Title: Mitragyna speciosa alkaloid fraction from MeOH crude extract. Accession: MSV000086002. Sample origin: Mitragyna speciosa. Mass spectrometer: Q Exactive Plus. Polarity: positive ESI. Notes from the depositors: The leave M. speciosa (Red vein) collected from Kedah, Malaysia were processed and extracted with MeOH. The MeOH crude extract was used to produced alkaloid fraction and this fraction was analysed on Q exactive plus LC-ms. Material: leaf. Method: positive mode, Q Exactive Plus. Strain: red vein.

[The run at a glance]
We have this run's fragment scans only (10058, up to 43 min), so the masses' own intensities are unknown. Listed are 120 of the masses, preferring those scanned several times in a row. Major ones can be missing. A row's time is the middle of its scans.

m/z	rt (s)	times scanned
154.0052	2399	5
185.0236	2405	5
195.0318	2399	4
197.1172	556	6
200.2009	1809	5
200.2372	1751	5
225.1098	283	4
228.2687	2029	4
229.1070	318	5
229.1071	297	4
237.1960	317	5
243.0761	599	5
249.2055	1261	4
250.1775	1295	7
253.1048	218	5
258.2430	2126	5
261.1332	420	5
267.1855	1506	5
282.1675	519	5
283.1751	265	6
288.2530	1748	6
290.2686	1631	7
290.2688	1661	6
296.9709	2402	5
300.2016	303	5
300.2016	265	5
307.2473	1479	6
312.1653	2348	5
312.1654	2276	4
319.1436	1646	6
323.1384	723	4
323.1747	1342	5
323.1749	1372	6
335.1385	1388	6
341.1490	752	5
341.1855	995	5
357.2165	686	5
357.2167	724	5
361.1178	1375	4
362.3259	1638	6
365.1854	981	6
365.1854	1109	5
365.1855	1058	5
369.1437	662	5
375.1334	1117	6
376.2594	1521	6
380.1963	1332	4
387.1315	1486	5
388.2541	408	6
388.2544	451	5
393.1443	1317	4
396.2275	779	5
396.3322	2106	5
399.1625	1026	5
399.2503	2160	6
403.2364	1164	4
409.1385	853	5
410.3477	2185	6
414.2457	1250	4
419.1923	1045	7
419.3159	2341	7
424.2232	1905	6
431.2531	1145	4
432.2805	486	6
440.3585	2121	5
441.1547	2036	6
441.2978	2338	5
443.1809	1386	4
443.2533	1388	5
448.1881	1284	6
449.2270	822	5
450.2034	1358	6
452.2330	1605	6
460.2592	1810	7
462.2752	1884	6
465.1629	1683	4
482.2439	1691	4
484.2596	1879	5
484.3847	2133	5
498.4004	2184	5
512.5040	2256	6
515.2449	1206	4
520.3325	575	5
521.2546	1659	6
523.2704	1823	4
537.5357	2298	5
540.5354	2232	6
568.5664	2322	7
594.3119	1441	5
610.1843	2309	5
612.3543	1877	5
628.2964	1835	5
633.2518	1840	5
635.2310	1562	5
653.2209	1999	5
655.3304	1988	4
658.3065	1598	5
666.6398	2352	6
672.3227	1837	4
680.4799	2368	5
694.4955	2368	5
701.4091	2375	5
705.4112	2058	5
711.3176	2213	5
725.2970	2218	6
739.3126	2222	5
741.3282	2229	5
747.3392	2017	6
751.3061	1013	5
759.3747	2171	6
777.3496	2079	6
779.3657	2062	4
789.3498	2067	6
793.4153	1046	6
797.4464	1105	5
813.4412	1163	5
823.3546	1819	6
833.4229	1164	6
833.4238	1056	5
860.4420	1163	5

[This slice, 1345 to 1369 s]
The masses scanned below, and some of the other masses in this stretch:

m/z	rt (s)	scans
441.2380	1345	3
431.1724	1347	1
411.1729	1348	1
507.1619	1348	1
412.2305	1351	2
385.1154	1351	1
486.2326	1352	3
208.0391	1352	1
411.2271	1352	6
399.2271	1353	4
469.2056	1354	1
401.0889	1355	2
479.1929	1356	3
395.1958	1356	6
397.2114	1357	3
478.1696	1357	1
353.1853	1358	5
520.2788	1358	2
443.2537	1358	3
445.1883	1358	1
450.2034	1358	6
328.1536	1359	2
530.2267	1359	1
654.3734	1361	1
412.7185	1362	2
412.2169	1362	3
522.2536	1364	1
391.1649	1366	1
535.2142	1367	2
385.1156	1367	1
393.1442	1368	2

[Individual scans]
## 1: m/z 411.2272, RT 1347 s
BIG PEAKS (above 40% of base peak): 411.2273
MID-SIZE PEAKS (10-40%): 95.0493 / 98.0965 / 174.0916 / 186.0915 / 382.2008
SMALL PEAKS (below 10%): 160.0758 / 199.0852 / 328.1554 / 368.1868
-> Best ion formula, uncertain: C24H31N2O4+.
Annotated peaks: 95.0493 C6H7O+ | 98.0965 C6H12N+ | 160.0758 C10H10NO+ | 174.0916 C11H12NO+ | 186.0915 C12H12NO+ | 199.0852 C9H13NO4+• | 328.1554 C19H22NO4+ (C5H9N lost) | 368.1868 C22H26NO4+ (C2H5N lost) | 382.2008 C23H28NO4+ (CH3N lost) | 411.2273 C24H31N2O4+ (precursor)

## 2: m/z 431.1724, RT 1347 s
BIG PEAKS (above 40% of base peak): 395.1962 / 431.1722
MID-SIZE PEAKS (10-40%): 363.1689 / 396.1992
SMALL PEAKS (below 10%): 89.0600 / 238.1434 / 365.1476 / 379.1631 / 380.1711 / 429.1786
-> Neutral losses: HCl to 395.1962. Low-mass fragments fit 89.0600 C4H9O2+.

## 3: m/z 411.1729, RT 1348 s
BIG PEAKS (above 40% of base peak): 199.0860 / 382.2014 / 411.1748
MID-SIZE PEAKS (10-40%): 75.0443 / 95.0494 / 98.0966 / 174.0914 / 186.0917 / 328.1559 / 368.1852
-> Low-mass fragments fit 98.0966 C6H12N+, 95.0494 C6H7O+, 75.0443 C3H7O2+.

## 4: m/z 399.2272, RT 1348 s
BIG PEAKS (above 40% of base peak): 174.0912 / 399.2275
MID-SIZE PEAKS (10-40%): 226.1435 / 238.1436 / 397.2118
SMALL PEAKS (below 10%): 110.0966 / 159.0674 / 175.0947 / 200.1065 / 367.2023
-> Formula C23H30N2O4, ion [M+H]+. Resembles Mitragynine (CCC1CN2CCc3c([nH]c4cccc(OC)c34)C2CC1C(=COC)C(=O)OC) but not peak for peak; possibly an isomer.
Annotated peaks: 110.0966 C7H12N+ | 174.0912 C11H12NO+ | 200.1065 C13H14NO+ | 226.1435 C12H20NO3+ | 238.1436 C13H20NO3+ | 367.2023 C22H27N2O3+ (CH4O lost) | 399.2275 C23H31N2O4+ (precursor)

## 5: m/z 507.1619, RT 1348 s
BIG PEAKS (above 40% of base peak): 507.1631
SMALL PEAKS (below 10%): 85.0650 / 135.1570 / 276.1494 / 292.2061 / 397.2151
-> Ion formula C23H32KO10+; adduct and structure open. Another ion of the same compound would help confirm this.

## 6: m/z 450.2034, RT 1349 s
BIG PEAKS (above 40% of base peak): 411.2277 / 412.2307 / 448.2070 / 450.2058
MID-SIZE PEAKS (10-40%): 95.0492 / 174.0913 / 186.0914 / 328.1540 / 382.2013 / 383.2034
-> No annotation.

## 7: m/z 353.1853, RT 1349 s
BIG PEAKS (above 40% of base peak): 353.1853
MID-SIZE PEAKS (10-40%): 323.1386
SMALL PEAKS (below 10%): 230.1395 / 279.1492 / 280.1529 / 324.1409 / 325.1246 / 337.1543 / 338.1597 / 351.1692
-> C21H25N2O3+; most likely C21H24N2O3 as [M+H]+. No structure assigned.
Annotated peaks: 279.1492 C18H19N2O+ (C3H6O2 lost) | 323.1386 C19H19N2O3+ (C2H6 lost) | 337.1543 C20H21N2O3+ (CH4 lost) | 353.1853 C21H25N2O3+ (precursor)

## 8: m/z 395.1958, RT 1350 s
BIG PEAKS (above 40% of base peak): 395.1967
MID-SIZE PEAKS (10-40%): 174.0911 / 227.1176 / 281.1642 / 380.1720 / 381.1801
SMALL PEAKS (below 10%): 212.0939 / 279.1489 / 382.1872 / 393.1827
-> C23H27N2O4+; most likely C23H26N2O4 as [M+H]+. No structure assigned.
Annotated peaks: 174.0911 C11H12NO+ | 212.0939 C13H12N2O+• | 227.1176 C14H15N2O+ | 279.1489 C18H19N2O+ | 281.1642 C18H21N2O+ | 380.1720 C22H24N2O4+• | 381.1801 C22H25N2O4+ (CH2 lost) | 382.1872 C22H26N2O4+• | 395.1967 C23H27N2O4+ (precursor)

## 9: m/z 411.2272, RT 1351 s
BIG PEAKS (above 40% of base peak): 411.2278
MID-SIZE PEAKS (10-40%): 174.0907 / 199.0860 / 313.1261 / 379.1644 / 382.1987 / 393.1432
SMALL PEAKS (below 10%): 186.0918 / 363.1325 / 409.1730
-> Best ion formula, uncertain: C24H31N2O4+.
Annotated peaks: 174.0907 C11H12NO+ | 186.0918 C12H12NO+ | 199.0860 C12H11N2O+ | 411.2278 C24H31N2O4+ (precursor)

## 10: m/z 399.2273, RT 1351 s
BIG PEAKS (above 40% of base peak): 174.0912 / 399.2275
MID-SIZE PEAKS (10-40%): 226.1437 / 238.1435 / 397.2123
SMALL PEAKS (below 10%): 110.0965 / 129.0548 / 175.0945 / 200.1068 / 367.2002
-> Level 2: Mitragynine | C23H30N2O4 | [M+H]+ | CCC1CN2CCc3c([nH]c4cccc(OC)c34)C2CC1C(=COC)C(=O)OC. Class: Alkaloids and derivatives > Corynanthean-type alkaloids.
Annotated peaks: 110.0965 C7H12N+ | 129.0548 C6H9O3+ | 174.0912 C11H12NO+ | 200.1068 C13H14NO+ | 226.1437 C12H20NO3+ | 238.1435 C13H20NO3+ | 367.2002 C22H27N2O3+ (CH4O lost) | 399.2275 C23H31N2O4+ (precursor)

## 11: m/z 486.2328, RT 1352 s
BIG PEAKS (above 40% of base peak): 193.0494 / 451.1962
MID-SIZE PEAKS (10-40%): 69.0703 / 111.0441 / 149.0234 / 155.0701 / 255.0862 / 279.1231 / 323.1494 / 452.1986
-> C23H36NO10+; most likely C23H32O10 as [M+NH4]+. No structure assigned.
Annotated peaks: 69.0703 C5H9+ | 111.0441 C6H7O2+ | 149.0234 C8H5O3+ | 155.0701 C8H11O3+ | 193.0494 C10H9O4+ | 255.0862 C12H15O6+ | 279.1231 C15H19O5+ | 323.1494 C17H23O6+ | 451.1962 C23H31O9+ (H2O + NH3 lost)

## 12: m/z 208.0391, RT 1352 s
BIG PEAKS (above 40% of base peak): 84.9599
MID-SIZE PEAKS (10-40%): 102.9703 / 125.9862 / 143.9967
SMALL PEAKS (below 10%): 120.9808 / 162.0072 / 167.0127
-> Probably not a sample metabolite as such: calcium adduct ion, CaC7H10N3O2+.

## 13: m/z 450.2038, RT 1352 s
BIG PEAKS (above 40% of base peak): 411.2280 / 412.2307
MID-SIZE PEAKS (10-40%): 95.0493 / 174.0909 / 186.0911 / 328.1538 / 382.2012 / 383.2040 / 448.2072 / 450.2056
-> No annotation.

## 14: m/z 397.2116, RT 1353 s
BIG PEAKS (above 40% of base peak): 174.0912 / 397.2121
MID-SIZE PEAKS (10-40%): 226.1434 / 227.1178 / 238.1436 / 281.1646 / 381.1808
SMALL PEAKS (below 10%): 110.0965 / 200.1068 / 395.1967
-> C23H29N2O4+; most likely C23H28N2O4 as [M+H]+. No structure assigned.
Annotated peaks: 110.0965 C7H12N+ | 174.0912 C11H12NO+ | 200.1068 C13H14NO+ | 226.1434 C12H20NO3+ | 227.1178 C14H15N2O+ | 238.1436 C13H20NO3+ | 281.1646 C18H21N2O+ | 381.1808 C22H25N2O4+ (CH4 lost) | 397.2121 C23H29N2O4+ (precursor)
Chance of each structure for C23H28N2O4 [M+H]+: Paynantheine, C=CC1CN2CCc3c([nH]c4cccc(OC)c34)C2CC1C(=COC)C(=O)OC: 0.46 | something else: 0.54

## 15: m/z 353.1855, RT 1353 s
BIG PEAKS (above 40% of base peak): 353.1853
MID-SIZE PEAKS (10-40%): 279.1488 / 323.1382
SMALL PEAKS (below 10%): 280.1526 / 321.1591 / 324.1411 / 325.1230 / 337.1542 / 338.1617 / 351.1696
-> C21H25N2O3+; most likely C21H24N2O3 as [M+H]+. No structure assigned.
Annotated peaks: 279.1488 C18H19N2O+ (C3H6O2 lost) | 321.1591 C20H21N2O2+ (CH4O lost) | 323.1382 C19H19N2O3+ (C2H6 lost) | 337.1542 C20H21N2O3+ (CH4 lost) | 338.1617 C20H22N2O3+• | 353.1853 C21H25N2O3+ (precursor)

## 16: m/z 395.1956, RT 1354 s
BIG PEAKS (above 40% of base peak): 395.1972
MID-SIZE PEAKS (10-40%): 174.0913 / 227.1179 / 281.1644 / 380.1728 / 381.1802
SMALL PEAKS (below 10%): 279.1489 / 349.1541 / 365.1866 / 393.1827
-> C23H27N2O4+; most likely C23H26N2O4 as [M+H]+. No structure assigned.
Annotated peaks: 174.0913 C11H12NO+ | 227.1179 C14H15N2O+ | 279.1489 C18H19N2O+ | 281.1644 C18H21N2O+ | 349.1541 C21H21N2O3+ (C2H6O lost) | 365.1866 C22H25N2O3+ (CH2O lost) | 380.1728 C22H24N2O4+• | 381.1802 C22H25N2O4+ (CH2 lost) | 395.1972 C23H27N2O4+ (precursor)

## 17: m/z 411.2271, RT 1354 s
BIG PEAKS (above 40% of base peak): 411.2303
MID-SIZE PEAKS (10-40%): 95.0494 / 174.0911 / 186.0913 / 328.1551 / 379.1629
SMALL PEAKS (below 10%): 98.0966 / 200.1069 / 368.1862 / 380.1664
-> Low-mass fragments fit 98.0966 C6H12N+, 95.0494 C6H7O+.

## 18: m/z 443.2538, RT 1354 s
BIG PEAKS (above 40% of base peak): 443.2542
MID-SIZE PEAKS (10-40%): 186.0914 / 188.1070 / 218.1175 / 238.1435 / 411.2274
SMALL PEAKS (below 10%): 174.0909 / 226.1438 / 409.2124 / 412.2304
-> Tentatively CCOC12CCN3CC(CC)C(C(=COC)C(=O)OC)CC3C1=Nc1cccc(OC)c12 or a related isomer (C25H34N2O5, [M+H]+).
Annotated peaks: 174.0909 C11H12NO+ | 186.0914 C12H12NO+ | 188.1070 C12H14NO+ | 218.1175 C13H16NO2+ | 226.1438 C12H20NO3+ | 238.1435 C13H20NO3+ | 409.2124 C24H29N2O4+ | 411.2274 C24H31N2O4+ (CH4O lost) | 443.2542 C25H35N2O5+ (precursor)

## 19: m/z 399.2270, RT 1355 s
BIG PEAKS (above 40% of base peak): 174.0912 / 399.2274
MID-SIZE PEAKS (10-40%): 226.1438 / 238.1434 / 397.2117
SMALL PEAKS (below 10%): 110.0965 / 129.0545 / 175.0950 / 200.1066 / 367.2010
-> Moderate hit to Mitragynine, CCC1CN2CCc3c([nH]c4cccc(OC)c34)C2CC1C(=COC)C(=O)OC; C23H30N2O4 as [M+H]+. The formula is firmer than the structure.
Annotated peaks: 110.0965 C7H12N+ | 129.0545 C6H9O3+ | 174.0912 C11H12NO+ | 200.1066 C13H14NO+ | 226.1438 C12H20NO3+ | 238.1434 C13H20NO3+ | 367.2010 C22H27N2O3+ (CH4O lost) | 399.2274 C23H31N2O4+ (precursor)

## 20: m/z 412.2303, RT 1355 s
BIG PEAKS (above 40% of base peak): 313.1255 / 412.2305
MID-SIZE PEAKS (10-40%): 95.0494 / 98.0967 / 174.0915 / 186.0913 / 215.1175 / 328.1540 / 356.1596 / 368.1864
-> Low-mass fragments fit 98.0967 C6H12N+, 95.0494 C6H7O+.

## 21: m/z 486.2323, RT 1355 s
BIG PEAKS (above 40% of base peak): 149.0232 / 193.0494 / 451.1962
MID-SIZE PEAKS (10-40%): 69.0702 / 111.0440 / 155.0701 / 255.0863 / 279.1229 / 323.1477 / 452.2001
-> C23H36NO10+; most likely C23H32O10 as [M+NH4]+. No structure assigned.
Annotated peaks: 69.0702 C5H9+ | 111.0440 C6H7O2+ | 149.0232 C8H5O3+ | 155.0701 C8H11O3+ | 193.0494 C10H9O4+ | 255.0863 C12H15O6+ | 279.1229 C15H19O5+ | 323.1477 C17H23O6+ | 451.1962 C23H31O9+ (H2O + NH3 lost)

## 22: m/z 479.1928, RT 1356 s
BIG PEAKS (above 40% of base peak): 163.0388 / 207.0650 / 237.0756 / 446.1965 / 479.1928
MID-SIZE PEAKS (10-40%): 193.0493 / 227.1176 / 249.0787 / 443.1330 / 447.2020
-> Best ion formula, uncertain: C25H27N4O6+.
Annotated peaks: 163.0388 C9H7O3+ | 193.0493 C10H9O4+ | 207.0650 C11H11O4+ | 227.1176 C14H15N2O+ | 237.0756 C12H13O5+ | 479.1928 C25H27N4O6+ (precursor)

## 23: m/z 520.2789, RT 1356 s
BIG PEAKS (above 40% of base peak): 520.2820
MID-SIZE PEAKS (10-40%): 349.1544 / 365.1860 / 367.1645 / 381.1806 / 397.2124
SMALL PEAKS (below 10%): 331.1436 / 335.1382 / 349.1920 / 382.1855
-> Tentative formulas, best first: C23H43N3O8P+ 0.15.

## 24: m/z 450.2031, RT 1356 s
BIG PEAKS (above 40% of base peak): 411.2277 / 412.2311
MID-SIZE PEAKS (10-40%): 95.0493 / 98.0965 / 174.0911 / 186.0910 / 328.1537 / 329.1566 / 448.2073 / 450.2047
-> Low-mass fragments fit 98.0965 C6H12N+.

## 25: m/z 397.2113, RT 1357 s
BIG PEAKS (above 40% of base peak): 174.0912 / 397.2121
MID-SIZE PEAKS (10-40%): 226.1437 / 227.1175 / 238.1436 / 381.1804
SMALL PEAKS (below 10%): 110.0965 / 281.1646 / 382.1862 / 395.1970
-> C23H29N2O4+; most likely C23H28N2O4 as [M+H]+. No structure assigned.
Annotated peaks: 110.0965 C7H12N+ | 174.0912 C11H12NO+ | 226.1437 C12H20NO3+ | 227.1175 C14H15N2O+ | 238.1436 C13H20NO3+ | 281.1646 C18H21N2O+ | 381.1804 C22H25N2O4+ (CH4 lost) | 397.2121 C23H29N2O4+ (precursor)
Chance of each structure for C23H28N2O4 [M+H]+: Paynantheine, C=CC1CN2CCc3c([nH]c4cccc(OC)c34)C2CC1C(=COC)C(=O)OC: 0.46 | something else: 0.54

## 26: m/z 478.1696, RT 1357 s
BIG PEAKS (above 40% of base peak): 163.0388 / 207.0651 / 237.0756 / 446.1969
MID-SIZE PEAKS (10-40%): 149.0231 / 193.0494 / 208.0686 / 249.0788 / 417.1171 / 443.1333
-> C23H28NO10+; most likely C23H24O10 as [M+NH4]+. No structure assigned.
Annotated peaks: 149.0231 C8H5O3+ | 163.0388 C9H7O3+ | 193.0494 C10H9O4+ | 207.0651 C11H11O4+ | 237.0756 C12H13O5+ | 249.0788 C16H11NO2+• | 417.1171 C21H21O9+ (C2H7NO lost) | 443.1333 C23H23O9+ (H2O + NH3 lost)

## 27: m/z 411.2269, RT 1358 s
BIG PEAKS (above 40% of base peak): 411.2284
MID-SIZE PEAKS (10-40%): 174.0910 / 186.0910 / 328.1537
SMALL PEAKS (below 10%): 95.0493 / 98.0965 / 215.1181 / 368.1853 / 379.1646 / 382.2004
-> Best ion formula, uncertain: C24H31N2O4+. This scan alone may not settle the call.
Annotated peaks: 95.0493 C6H7O+ | 98.0965 C6H12N+ | 174.0910 C11H12NO+ | 186.0910 C12H12NO+ | 215.1181 C13H15N2O+ | 328.1537 C19H22NO4+ (C5H9N lost) | 368.1853 C22H26NO4+ (C2H5N lost) | 382.2004 C23H28NO4+ (CH3N lost) | 411.2284 C24H31N2O4+ (precursor)

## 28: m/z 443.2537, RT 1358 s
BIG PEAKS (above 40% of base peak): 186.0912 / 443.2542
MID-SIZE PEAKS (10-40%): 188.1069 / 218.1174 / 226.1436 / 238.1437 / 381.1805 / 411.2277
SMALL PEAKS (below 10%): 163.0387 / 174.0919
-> C25H35N2O5+; most likely C25H34N2O5 as [M+H]+. No structure assigned.
Annotated peaks: 163.0387 C9H7O3+ | 174.0919 C11H12NO+ | 186.0912 C12H12NO+ | 188.1069 C12H14NO+ | 218.1174 C13H16NO2+ | 226.1436 C12H20NO3+ | 238.1437 C13H20NO3+ | 381.1805 C22H25N2O4+ | 411.2277 C24H31N2O4+ (CH4O lost) | 443.2542 C25H35N2O5+ (precursor)

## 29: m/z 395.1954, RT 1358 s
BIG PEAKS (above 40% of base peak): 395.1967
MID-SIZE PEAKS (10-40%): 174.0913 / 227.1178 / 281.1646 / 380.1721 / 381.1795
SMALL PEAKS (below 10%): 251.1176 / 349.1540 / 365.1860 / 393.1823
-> C23H27N2O4+; most likely C23H26N2O4 as [M+H]+. No structure assigned.
Annotated peaks: 174.0913 C11H12NO+ | 227.1178 C14H15N2O+ | 251.1176 C16H15N2O+ | 281.1646 C18H21N2O+ | 349.1540 C21H21N2O3+ (C2H6O lost) | 365.1860 C22H25N2O3+ (CH2O lost) | 380.1721 C22H24N2O4+• | 381.1795 C22H25N2O4+ (CH2 lost) | 395.1967 C23H27N2O4+ (precursor)

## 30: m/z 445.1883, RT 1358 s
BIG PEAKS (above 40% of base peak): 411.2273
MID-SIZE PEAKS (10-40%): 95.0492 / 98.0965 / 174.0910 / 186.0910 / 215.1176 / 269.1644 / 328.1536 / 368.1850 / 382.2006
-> Low-mass fragments fit 98.0965 C6H12N+.

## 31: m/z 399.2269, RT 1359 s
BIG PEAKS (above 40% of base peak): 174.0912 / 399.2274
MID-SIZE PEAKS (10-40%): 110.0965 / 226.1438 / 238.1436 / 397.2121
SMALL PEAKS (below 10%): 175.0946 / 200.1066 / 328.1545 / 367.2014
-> Formula C23H30N2O4, ion [M+H]+. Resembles Mitragynine (O(C)c1cccc2[nH]c3c(c12)CCN1CC(CC)C(C(=COC)C(=O)OC)CC31) but not peak for peak; possibly an isomer.
Annotated peaks: 110.0965 C7H12N+ | 174.0912 C11H12NO+ | 200.1066 C13H14NO+ | 226.1438 C12H20NO3+ | 238.1436 C13H20NO3+ | 328.1545 C19H22NO4+ (C4H9N lost) | 367.2014 C22H27N2O3+ (CH4O lost) | 399.2274 C23H31N2O4+ (precursor)

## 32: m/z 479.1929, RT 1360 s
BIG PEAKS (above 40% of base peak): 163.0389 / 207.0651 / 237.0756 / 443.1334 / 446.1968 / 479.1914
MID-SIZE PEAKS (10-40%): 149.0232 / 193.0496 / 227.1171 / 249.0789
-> Best ion formula, uncertain: C25H27N4O6+.
Annotated peaks: 149.0232 C8H5O3+ | 163.0389 C9H7O3+ | 193.0496 C10H9O4+ | 207.0651 C11H11O4+ | 227.1171 C14H15N2O+ | 237.0756 C12H13O5+ | 249.0789 C16H11NO2+• | 479.1914 C25H27N4O6+ (precursor)

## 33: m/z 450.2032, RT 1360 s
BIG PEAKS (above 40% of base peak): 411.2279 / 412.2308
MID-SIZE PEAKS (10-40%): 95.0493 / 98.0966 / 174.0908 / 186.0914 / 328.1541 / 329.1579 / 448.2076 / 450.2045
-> Low-mass fragments fit 98.0966 C6H12N+.

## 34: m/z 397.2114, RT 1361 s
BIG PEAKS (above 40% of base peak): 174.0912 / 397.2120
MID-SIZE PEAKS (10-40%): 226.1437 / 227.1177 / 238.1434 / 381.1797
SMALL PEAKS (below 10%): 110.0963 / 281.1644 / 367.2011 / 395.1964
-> C23H29N2O4+; most likely C23H28N2O4 as [M+H]+. No structure assigned.
Annotated peaks: 110.0963 C7H12N+ | 174.0912 C11H12NO+ | 226.1437 C12H20NO3+ | 227.1177 C14H15N2O+ | 238.1434 C13H20NO3+ | 281.1644 C18H21N2O+ | 367.2011 C22H27N2O3+ (CH2O lost) | 381.1797 C22H25N2O4+ (CH4 lost) | 397.2120 C23H29N2O4+ (precursor)
Chance of each structure for C23H28N2O4 [M+H]+: Paynantheine, C=CC1CN2CCc3c([nH]c4cccc(OC)c34)C2CC1C(=COC)C(=O)OC: 0.46 | something else: 0.54

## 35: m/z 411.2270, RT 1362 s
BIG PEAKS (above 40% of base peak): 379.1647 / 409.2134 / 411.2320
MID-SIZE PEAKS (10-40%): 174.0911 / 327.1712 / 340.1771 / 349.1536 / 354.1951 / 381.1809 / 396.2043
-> Unknown.

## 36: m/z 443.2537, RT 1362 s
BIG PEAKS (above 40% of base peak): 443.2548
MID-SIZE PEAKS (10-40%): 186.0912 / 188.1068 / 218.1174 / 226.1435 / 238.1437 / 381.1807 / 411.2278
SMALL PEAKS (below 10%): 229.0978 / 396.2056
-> C25H35N2O5+; most likely C25H34N2O5 as [M+H]+. No structure assigned.
Annotated peaks: 186.0912 C12H12NO+ | 188.1068 C12H14NO+ | 218.1174 C13H16NO2+ | 226.1435 C12H20NO3+ | 229.0978 C13H13N2O2+ | 238.1437 C13H20NO3+ | 381.1807 C22H25N2O4+ | 396.2056 C23H28N2O4+• | 411.2278 C24H31N2O4+ (CH4O lost) | 443.2548 C25H35N2O5+ (precursor)

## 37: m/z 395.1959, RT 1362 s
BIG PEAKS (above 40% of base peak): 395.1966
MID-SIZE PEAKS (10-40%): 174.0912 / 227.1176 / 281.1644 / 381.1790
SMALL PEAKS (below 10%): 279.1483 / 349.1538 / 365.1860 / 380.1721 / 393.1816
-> C23H27N2O4+; most likely C23H26N2O4 as [M+H]+. No structure assigned.
Annotated peaks: 174.0912 C11H12NO+ | 227.1176 C14H15N2O+ | 279.1483 C18H19N2O+ | 281.1644 C18H21N2O+ | 349.1538 C21H21N2O3+ (C2H6O lost) | 365.1860 C22H25N2O3+ (CH2O lost) | 380.1721 C22H24N2O4+• | 381.1790 C22H25N2O4+ (CH2 lost) | 395.1966 C23H27N2O4+ (precursor)

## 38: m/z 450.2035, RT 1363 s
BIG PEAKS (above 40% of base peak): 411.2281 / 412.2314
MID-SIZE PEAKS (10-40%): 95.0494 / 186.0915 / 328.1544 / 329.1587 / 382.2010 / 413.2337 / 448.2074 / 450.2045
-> Low-mass fragments fit 95.0494 C6H7O+.

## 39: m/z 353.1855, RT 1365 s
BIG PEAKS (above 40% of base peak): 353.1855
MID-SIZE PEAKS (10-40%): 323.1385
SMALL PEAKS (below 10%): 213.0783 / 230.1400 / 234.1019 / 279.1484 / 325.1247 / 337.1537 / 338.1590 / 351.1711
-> C21H25N2O3+; most likely C21H24N2O3 as [M+H]+. No structure assigned.

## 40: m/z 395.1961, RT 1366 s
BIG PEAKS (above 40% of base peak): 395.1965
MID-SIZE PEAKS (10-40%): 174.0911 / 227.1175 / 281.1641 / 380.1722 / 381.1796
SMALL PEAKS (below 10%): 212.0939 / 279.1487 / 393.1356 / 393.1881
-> C23H27N2O4+; most likely C23H26N2O4 as [M+H]+. No structure assigned.
Annotated peaks: 174.0911 C11H12NO+ | 212.0939 C13H12N2O+• | 227.1175 C14H15N2O+ | 279.1487 C18H19N2O+ | 281.1641 C18H21N2O+ | 380.1722 C22H24N2O4+• | 381.1796 C22H25N2O4+ (CH2 lost) | 395.1965 C23H27N2O4+ (precursor)

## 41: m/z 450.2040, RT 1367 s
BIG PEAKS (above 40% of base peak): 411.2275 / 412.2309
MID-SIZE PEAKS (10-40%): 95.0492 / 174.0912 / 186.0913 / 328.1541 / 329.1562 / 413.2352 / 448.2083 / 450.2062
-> Not annotated.

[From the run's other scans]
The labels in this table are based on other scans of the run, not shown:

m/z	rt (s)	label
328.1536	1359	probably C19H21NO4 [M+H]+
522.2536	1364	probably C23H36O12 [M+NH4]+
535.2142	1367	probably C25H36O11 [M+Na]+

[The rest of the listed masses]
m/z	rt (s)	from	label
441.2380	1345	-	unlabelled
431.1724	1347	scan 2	unlabelled
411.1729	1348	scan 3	unlabelled
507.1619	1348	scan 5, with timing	probably [M+K]+ of the molecule that gives 486.2326 (C23H32O10)
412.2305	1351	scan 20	unlabelled
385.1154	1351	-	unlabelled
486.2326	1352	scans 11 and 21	probably C23H32O10 [M+NH4]+
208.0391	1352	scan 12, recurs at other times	probably a calcium adduct ion (perhaps background, or a peak's tail)
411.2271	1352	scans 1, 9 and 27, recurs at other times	tentatively C24H31N2O4+ (perhaps background, or a peak's tail)
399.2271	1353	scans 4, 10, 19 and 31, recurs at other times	putatively Mitragynine, C23H30N2O4 [M+H]+ (perhaps background, or a peak's tail)
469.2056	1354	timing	probably [M+H]+ of the molecule that gives 486.2326 (C23H32O10)
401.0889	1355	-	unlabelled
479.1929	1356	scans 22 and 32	tentatively C25H27N4O6+
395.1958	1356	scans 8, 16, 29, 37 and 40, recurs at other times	probably C23H26N2O4 [M+H]+ (perhaps background, or a peak's tail)
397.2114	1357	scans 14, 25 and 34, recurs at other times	probably C23H28N2O4 [M+H]+ (perhaps background, or a peak's tail)
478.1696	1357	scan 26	probably C23H24O10 [M+NH4]+
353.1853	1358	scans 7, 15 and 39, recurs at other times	probably C21H24N2O3 [M+H]+ (perhaps background, or a peak's tail)
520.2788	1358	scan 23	unlabelled
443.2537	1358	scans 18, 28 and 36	tentatively CCOC12CCN3CC(CC)C(C(=COC)C(=O)OC)CC3C1=Nc1cccc(OC)c12 or an isomer, C25H34N2O5 [M+H]+
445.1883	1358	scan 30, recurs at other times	unlabelled (perhaps background, or a peak's tail)
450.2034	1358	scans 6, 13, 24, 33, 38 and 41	unlabelled
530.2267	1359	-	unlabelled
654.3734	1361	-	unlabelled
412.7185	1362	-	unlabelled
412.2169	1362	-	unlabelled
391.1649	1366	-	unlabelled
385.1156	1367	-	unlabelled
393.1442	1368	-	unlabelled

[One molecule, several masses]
- At 1352 s, 3 masses probably come from one molecule, C23H32O10: 486.2326 [M+NH4]+, 469.2056 [M+H]+ and 507.1619 [M+K]+.